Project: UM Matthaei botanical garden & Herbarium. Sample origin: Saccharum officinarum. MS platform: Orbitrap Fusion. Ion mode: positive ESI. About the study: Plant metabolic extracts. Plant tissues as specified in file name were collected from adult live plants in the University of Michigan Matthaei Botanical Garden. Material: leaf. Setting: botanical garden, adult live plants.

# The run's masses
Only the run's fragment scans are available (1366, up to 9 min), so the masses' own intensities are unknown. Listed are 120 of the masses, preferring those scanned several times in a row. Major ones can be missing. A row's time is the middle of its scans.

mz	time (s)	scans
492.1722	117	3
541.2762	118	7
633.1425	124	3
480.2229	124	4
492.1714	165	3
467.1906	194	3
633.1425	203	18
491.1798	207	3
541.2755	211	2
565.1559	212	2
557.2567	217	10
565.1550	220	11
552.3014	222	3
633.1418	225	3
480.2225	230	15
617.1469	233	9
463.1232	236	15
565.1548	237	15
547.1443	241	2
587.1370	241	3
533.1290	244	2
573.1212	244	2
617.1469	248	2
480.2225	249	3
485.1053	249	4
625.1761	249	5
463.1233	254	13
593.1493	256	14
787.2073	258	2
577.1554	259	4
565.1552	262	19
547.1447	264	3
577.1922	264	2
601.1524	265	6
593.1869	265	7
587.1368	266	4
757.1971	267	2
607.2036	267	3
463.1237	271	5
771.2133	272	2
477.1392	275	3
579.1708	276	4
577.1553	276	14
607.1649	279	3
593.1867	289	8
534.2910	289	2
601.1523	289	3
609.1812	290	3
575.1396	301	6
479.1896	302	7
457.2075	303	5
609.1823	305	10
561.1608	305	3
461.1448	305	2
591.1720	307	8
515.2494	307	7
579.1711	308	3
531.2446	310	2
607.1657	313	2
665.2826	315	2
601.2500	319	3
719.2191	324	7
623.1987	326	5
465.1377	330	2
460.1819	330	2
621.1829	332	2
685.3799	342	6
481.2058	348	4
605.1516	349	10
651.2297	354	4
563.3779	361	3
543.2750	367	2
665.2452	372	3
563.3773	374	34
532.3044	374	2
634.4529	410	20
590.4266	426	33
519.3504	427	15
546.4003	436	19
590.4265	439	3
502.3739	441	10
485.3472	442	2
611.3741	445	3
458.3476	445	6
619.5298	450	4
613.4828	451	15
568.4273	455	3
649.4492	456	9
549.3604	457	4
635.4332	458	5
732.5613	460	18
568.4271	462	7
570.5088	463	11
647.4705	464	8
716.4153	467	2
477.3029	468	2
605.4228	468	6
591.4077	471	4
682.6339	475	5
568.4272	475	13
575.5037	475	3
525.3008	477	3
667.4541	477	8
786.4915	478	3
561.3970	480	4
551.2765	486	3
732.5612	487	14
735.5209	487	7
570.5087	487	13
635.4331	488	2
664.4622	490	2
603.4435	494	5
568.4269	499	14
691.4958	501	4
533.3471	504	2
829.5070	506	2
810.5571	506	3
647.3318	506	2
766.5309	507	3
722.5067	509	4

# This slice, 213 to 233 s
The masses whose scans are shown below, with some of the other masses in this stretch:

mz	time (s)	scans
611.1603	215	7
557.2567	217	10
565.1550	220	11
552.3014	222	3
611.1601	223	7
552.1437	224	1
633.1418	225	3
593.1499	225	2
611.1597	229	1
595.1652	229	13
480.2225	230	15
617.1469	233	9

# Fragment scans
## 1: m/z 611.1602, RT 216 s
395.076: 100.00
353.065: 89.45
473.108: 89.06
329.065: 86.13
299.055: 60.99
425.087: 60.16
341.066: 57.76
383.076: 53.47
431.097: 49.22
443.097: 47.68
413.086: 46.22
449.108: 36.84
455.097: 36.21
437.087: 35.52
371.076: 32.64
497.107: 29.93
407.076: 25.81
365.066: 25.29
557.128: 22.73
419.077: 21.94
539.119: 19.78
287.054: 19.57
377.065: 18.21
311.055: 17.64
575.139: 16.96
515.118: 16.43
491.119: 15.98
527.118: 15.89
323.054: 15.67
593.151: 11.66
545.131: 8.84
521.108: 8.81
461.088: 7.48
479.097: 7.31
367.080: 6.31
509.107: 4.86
Composition C27H31O16+; not identified further. Confidence 1.00.
Peak assignments: 593.151: C27H29O15+ (loss of H2O); 575.139: C27H27O14+ (loss of 2 H2O); 557.128: C27H25O13+ (loss of 3 H2O); 545.131: C26H25O13+; 539.119: C27H23O12+; 527.118: C26H23O12+; 521.108: C27H21O11+; 515.118: C25H23O12+; 509.107: C26H21O11+; 497.107: C25H21O11+; 491.119: C23H23O12+; 479.097: C25H19O10+; 473.108: C23H21O11+; 461.088: C25H17O9+; 449.108: C21H21O11+; 443.097: C22H19O10+; 431.097: C21H19O10+; 413.086: C21H17O9+; 383.076: C20H15O8+; 371.076: C19H15O8+; 367.080: C20H15O7+; 353.065: C19H13O7+; 341.066: C18H13O7+; 329.065: C17H13O7+; 323.054: C18H11O6+; 311.055: C17H11O6+; 299.055: C16H11O6+; 287.054: C15H11O6+

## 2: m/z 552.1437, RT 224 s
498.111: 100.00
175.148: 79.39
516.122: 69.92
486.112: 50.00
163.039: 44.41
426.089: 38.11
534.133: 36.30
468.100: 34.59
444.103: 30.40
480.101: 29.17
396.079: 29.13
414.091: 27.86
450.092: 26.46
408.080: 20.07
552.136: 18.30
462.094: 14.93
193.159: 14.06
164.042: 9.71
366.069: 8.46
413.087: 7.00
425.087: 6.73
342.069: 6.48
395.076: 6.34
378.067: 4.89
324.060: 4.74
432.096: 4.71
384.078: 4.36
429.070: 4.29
Composition C25H27O14+; not identified further. The selected precursor is its M+1 isotope peak.

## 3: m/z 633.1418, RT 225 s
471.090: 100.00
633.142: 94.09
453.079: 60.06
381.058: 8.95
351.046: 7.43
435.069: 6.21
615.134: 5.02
Tentatively Lutonarin, O=c1cc(-c2ccc(O)c(O)c2)oc2cc(OC3OC(CO)C(O)C(O)C3O)c(C3OC(CO)C(O)C(O)C3O)c(O)c12 or a related isomer (C27H30O16, [M+Na]+). Confidence 0.53. Likely class: Flavonoids.
Candidates for C27H30O16 [M+Na]+, with the chance of each: 0.20 Lutonarin, O=c1cc(-c2ccc(O)c(O)c2)oc2cc(OC3OC(CO)C(O)C(O)C3O)c(C3OC(CO)C(O)C(O)C3O)c(O)c12; 0.06 Meloside L, O=c1cc(-c2ccc(O)c(O)c2)oc2cc(O)c(C3OC(CO)C(O)C(O)C3OC3OC(CO)C(O)C(O)C3O)c(O)c12; 0.04 2''-O-Galactopyranosylorientin, O=c1cc(-c2ccc(O)c(O)c2)oc2c(C3OC(CO)C(O)C(O)C3OC3OC(CO)C(O)C(O)C3O)c(O)cc(O)c12; 0.70 none of these
Peak assignments: 633.142: C27H30NaO16+ (precursor); 615.134: C27H28NaO15+ (loss of H2O); 471.090: C21H20NaO11+; 453.079: C21H18NaO10+; 435.069: C21H16NaO9+; 381.058: C18H14NaO8+; 351.046: C17H12NaO7+

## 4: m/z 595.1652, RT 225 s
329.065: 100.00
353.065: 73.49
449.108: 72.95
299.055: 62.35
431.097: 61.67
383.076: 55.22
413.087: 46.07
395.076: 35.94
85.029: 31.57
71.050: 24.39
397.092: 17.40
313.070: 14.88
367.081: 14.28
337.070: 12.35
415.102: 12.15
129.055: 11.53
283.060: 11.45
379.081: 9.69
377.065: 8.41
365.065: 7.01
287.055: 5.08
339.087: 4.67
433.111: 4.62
Composition C27H31O15+; not identified further. Confidence 1.00.
Peak assignments: 449.108: C21H21O11+; 433.111: C21H21O10+; 431.097: C21H19O10+; 415.102: C21H19O9+; 413.087: C21H17O9+; 397.092: C21H17O8+; 383.076: C20H15O8+; 367.081: C20H15O7+; 353.065: C19H13O7+; 339.087: C19H15O6+; 337.070: C19H13O6+; 329.065: C17H13O7+; 313.070: C17H13O6+; 299.055: C16H11O6+; 287.055: C15H11O6+; 283.060: C16H11O5+; 129.055: C6H9O3+; 85.029: C4H5O2+; 71.050: C4H7O+

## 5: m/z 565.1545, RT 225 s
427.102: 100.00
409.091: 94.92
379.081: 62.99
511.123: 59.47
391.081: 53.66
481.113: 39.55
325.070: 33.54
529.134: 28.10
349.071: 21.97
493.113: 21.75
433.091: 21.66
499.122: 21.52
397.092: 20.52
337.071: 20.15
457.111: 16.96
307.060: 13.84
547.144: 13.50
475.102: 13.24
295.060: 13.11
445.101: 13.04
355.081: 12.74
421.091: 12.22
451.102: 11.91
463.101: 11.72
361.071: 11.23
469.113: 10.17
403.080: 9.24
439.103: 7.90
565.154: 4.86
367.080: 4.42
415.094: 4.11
Level 2: Isoschaftoside | C26H28O14 | [M+H]+ | O=c1cc(-c2ccc(O)cc2)oc2c(C3OC(CO)C(O)C(O)C3O)c(O)c(C3OCC(O)C(O)C3O)c(O)c12 The spectrum does not separate it from Schaftoside (O=c1cc(-c2ccc(O)cc2)oc2c(C3OCC(O)C(O)C3O)c(O)c(C3OC(CO)C(O)C(O)C3O)c(O)c12). (Phenylpropanoids and polyketides / Flavonoids).
Peak assignments: 565.154: C26H29O14+ (precursor); 529.134: C26H25O12+ (loss of 2 H2O); 511.123: C26H23O11+ (loss of 3 H2O); 499.122: C25H23O11+; 493.113: C26H21O10+; 481.113: C25H21O10+; 475.102: C26H19O9+; 469.113: C24H21O10+; 463.101: C25H19O9+; 457.111: C23H21O10+; 451.102: C24H19O9+; 439.103: C23H19O9+; 433.091: C24H17O8+; 427.102: C22H19O9+; 421.091: C23H17O8+; 403.080: C23H15O7+; 397.092: C21H17O8+; 367.080: C20H15O7+; 355.081: C19H15O7+; 337.071: C19H13O6+; 325.070: C18H13O6+; 307.060: C18H11O5+; 295.060: C17H11O5+

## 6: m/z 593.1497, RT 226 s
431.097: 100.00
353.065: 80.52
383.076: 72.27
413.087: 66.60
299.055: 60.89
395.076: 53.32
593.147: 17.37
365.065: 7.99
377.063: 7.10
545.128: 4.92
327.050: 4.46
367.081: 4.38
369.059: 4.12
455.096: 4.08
Composition C27H29O15+; not identified further. Confidence 1.00.
Peak assignments: 593.147: C27H29O15+ (precursor); 545.128: C26H25O13+ (loss of CH4O2); 455.096: C23H19O10+; 431.097: C21H19O10+; 413.087: C21H17O9+; 395.076: C21H15O8+; 383.076: C20H15O8+; 369.059: C19H13O8+; 367.081: C20H15O7+; 365.065: C20H13O7+; 353.065: C19H13O7+; 327.050: C17H11O7+; 299.055: C16H11O6+

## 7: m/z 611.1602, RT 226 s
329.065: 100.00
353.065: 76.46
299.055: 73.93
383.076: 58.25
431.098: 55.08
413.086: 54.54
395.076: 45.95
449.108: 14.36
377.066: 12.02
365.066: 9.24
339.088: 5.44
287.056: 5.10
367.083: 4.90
Composition C27H31O16+; not identified further. Confidence 1.00. Likely class: Flavonoids.
Peak assignments: 449.108: C21H21O11+; 431.098: C21H19O10+; 413.086: C21H17O9+; 383.076: C20H15O8+; 367.083: C20H15O7+; 353.065: C19H13O7+; 339.088: C19H15O6+; 329.065: C17H13O7+; 299.055: C16H11O6+; 287.056: C15H11O6+

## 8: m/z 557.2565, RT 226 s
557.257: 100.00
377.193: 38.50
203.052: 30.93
Composition C25H42NaO12+; not identified further. Confidence 0.92.
Candidates for C25H42O12 [M+Na]+, with the chance of each: 0.12 CC1=C(C=CC(C)OC2OC(CO)C(O)C(O)C2O)C(C)(C)CC(OC2OC(CO)C(O)C(O)C2O)C1; 0.04 CCCCCCCCOC1CC2(O)C(C(=O)OC)=COC(OC3OC(CO)C(O)C(O)C3O)C2C1(C)O; 0.84 none of these
Peak assignments: 557.257: C25H42NaO12+ (precursor); 377.193: C19H30NaO6+; 203.052: C6H12NaO6+

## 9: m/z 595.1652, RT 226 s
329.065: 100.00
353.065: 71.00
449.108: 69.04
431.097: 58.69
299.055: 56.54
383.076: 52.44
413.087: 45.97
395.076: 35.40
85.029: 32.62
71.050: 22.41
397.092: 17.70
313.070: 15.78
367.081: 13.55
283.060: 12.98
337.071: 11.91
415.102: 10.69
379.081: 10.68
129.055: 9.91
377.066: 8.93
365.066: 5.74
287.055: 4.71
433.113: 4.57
Composition C27H31O15+; not identified further. Confidence 1.00.
Peak assignments: 449.108: C21H21O11+; 433.113: C21H21O10+; 431.097: C21H19O10+; 415.102: C21H19O9+; 413.087: C21H17O9+; 397.092: C21H17O8+; 383.076: C20H15O8+; 367.081: C20H15O7+; 353.065: C19H13O7+; 337.071: C19H13O6+; 329.065: C17H13O7+; 313.070: C17H13O6+; 299.055: C16H11O6+; 287.055: C15H11O6+; 283.060: C16H11O5+; 129.055: C6H9O3+; 85.029: C4H5O2+; 71.050: C4H7O+

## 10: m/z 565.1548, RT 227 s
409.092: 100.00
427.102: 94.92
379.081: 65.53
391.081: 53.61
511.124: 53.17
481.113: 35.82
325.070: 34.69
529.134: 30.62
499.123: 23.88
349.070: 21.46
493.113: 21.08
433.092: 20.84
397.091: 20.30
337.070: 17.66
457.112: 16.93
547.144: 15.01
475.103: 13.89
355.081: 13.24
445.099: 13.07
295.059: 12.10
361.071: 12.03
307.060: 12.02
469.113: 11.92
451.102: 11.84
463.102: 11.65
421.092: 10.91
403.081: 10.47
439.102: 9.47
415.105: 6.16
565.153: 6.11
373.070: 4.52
Isoschaftoside, C26H28O14, [M+H]+, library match (level 2). SMILES O=c1cc(-c2ccc(O)cc2)oc2c(C3OC(CO)C(O)C(O)C3O)c(O)c(C3OCC(O)C(O)C3O)c(O)c12 The isomer Schaftoside (O=c1cc(-c2ccc(O)cc2)oc2c(C3OCC(O)C(O)C3O)c(O)c(C3OC(CO)C(O)C(O)C3O)c(O)c12) fits about as well. Compound class: Phenylpropanoids and polyketides > Flavonoids.
Peak assignments: 565.153: C26H29O14+ (precursor); 529.134: C26H25O12+ (loss of 2 H2O); 511.124: C26H23O11+ (loss of 3 H2O); 499.123: C25H23O11+; 493.113: C26H21O10+; 481.113: C25H21O10+; 475.103: C26H19O9+; 469.113: C24H21O10+; 463.102: C25H19O9+; 457.112: C23H21O10+; 451.102: C24H19O9+; 445.099: C18H21O13+; 439.102: C23H19O9+; 433.092: C24H17O8+; 427.102: C22H19O9+; 421.092: C23H17O8+; 415.105: C21H19O9+; 403.081: C23H15O7+; 397.091: C21H17O8+; 355.081: C19H15O7+; 337.070: C19H13O6+; 325.070: C18H13O6+; 307.060: C18H11O5+; 295.059: C17H11O5+

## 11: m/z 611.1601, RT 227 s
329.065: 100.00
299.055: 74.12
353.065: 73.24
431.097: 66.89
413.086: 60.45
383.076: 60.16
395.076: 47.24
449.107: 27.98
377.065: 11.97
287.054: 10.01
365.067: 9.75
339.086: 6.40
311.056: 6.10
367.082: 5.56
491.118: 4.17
Composition C27H31O16+; not identified further. Confidence 1.00. Likely class: Flavonoids.
Peak assignments: 491.118: C23H23O12+; 449.107: C21H21O11+; 431.097: C21H19O10+; 413.086: C21H17O9+; 383.076: C20H15O8+; 367.082: C20H15O7+; 353.065: C19H13O7+; 339.086: C19H15O6+; 329.065: C17H13O7+; 311.056: C17H11O6+; 299.055: C16H11O6+; 287.054: C15H11O6+

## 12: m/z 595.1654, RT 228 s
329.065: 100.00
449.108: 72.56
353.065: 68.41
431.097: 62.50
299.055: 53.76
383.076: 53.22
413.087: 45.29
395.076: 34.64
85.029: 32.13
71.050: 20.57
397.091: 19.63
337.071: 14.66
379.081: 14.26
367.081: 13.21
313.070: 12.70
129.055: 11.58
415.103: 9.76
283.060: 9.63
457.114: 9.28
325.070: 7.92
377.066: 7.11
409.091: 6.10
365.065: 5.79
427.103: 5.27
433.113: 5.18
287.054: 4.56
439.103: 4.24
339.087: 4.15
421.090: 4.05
Composition C27H31O15+; not identified further. Confidence 1.00.
Peak assignments: 457.114: C23H21O10+; 449.108: C21H21O11+; 433.113: C21H21O10+; 431.097: C21H19O10+; 427.103: C22H19O9+; 415.103: C21H19O9+; 413.087: C21H17O9+; 397.091: C21H17O8+; 383.076: C20H15O8+; 367.081: C20H15O7+; 353.065: C19H13O7+; 339.087: C19H15O6+; 337.071: C19H13O6+; 329.065: C17H13O7+; 325.070: C18H13O6+; 313.070: C17H13O6+; 299.055: C16H11O6+; 287.054: C15H11O6+; 283.060: C16H11O5+; 129.055: C6H9O3+; 85.029: C4H5O2+; 71.050: C4H7O+

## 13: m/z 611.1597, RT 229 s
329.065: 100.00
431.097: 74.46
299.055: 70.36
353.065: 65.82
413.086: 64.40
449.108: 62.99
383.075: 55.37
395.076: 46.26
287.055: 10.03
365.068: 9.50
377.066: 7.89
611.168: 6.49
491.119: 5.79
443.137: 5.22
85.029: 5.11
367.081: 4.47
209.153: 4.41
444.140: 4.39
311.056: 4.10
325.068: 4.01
Composition C27H31O16+; not identified further. Confidence 1.00. Likely class: Flavonoids.
Peak assignments: 611.168: C27H31O16+ (precursor); 491.119: C23H23O12+; 449.108: C21H21O11+; 431.097: C21H19O10+; 413.086: C21H17O9+; 383.075: C20H15O8+; 367.081: C20H15O7+; 353.065: C19H13O7+; 329.065: C17H13O7+; 311.056: C17H11O6+; 299.055: C16H11O6+; 287.055: C15H11O6+; 209.153: C13H21O2+; 85.029: C4H5O2+

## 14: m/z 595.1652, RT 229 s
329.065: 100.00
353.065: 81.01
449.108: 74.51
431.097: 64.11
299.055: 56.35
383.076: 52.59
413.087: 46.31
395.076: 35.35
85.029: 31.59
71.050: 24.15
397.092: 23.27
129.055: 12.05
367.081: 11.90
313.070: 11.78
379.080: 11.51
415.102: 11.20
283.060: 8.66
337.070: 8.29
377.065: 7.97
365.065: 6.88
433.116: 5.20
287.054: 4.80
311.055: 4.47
Composition C27H31O15+; not identified further. Confidence 1.00.
Peak assignments: 449.108: C21H21O11+; 433.116: C21H21O10+; 431.097: C21H19O10+; 415.102: C21H19O9+; 413.087: C21H17O9+; 397.092: C21H17O8+; 383.076: C20H15O8+; 367.081: C20H15O7+; 353.065: C19H13O7+; 337.070: C19H13O6+; 329.065: C17H13O7+; 313.070: C17H13O6+; 311.055: C17H11O6+; 299.055: C16H11O6+; 287.054: C15H11O6+; 283.060: C16H11O5+; 129.055: C6H9O3+; 85.029: C4H5O2+; 71.050: C4H7O+

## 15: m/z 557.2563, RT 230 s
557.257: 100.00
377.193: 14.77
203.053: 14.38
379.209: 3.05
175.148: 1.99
Tentatively CC1=C(C=CC(C)OC2OC(CO)C(O)C(O)C2O)C(C)(C)CC(OC2OC(CO)C(O)C(O)C2O)C1 or a related isomer (C25H42O12, [M+Na]+). Confidence 0.61. Likely class: Prenol lipids.
Peak assignments: 557.257: C25H42NaO12+ (precursor); 379.209: C19H32NaO6+; 377.193: C19H30NaO6+; 203.053: C6H12NaO6+; 175.148: C13H19+

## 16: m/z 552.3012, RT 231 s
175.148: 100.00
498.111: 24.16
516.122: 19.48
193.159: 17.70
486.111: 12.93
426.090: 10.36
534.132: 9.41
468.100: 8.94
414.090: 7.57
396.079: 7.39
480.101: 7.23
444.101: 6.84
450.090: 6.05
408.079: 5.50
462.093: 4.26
Elutes with scan 15, and the two masses fit one molecule, C25H42O12, as [M+Na]+ there and [M+NH4]+ here. That would make the ion C25H46NO12+.
Peak assignments: 193.159: C13H21O+; 175.148: C13H19+

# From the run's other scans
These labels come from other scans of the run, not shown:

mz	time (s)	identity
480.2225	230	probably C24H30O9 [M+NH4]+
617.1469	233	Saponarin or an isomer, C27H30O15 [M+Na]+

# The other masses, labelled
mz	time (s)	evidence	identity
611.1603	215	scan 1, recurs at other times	C27H31O16+ (perhaps background, or a peak's tail)
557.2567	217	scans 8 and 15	tentatively CC1=C(C=CC(C)OC2OC(CO)C(O)C(O)C2O)C(C)(C)CC(OC2OC(CO)C(O)C(O)C2O)C1 or an isomer, C25H42O12 [M+Na]+
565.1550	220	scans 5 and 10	putatively Isoschaftoside or an isomer, C26H28O14 [M+H]+
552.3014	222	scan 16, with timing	probably [M+NH4]+ of the molecule that gives 557.2567 (C25H42O12)
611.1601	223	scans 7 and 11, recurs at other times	C27H31O16+ (perhaps background, or a peak's tail)
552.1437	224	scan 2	perhaps an isotope peak of C25H27O14+
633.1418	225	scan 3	tentatively Lutonarin or an isomer, C27H30O16 [M+Na]+
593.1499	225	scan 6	C27H29O15+
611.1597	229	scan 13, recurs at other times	C27H31O16+ (perhaps background, or a peak's tail)
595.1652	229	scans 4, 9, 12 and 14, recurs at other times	C27H31O15+ (perhaps background, or a peak's tail)

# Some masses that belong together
- At 217 s, 2 masses probably come from one molecule, tentatively CC1=C(C=CC(C)OC2OC(CO)C(O)C(O)C2O)C(C)(C)CC(OC2OC(CO)C(O)C(O)C2O)C1 or an isomer (C25H42O12): 557.2567 [M+Na]+ and 552.3014 [M+NH4]+.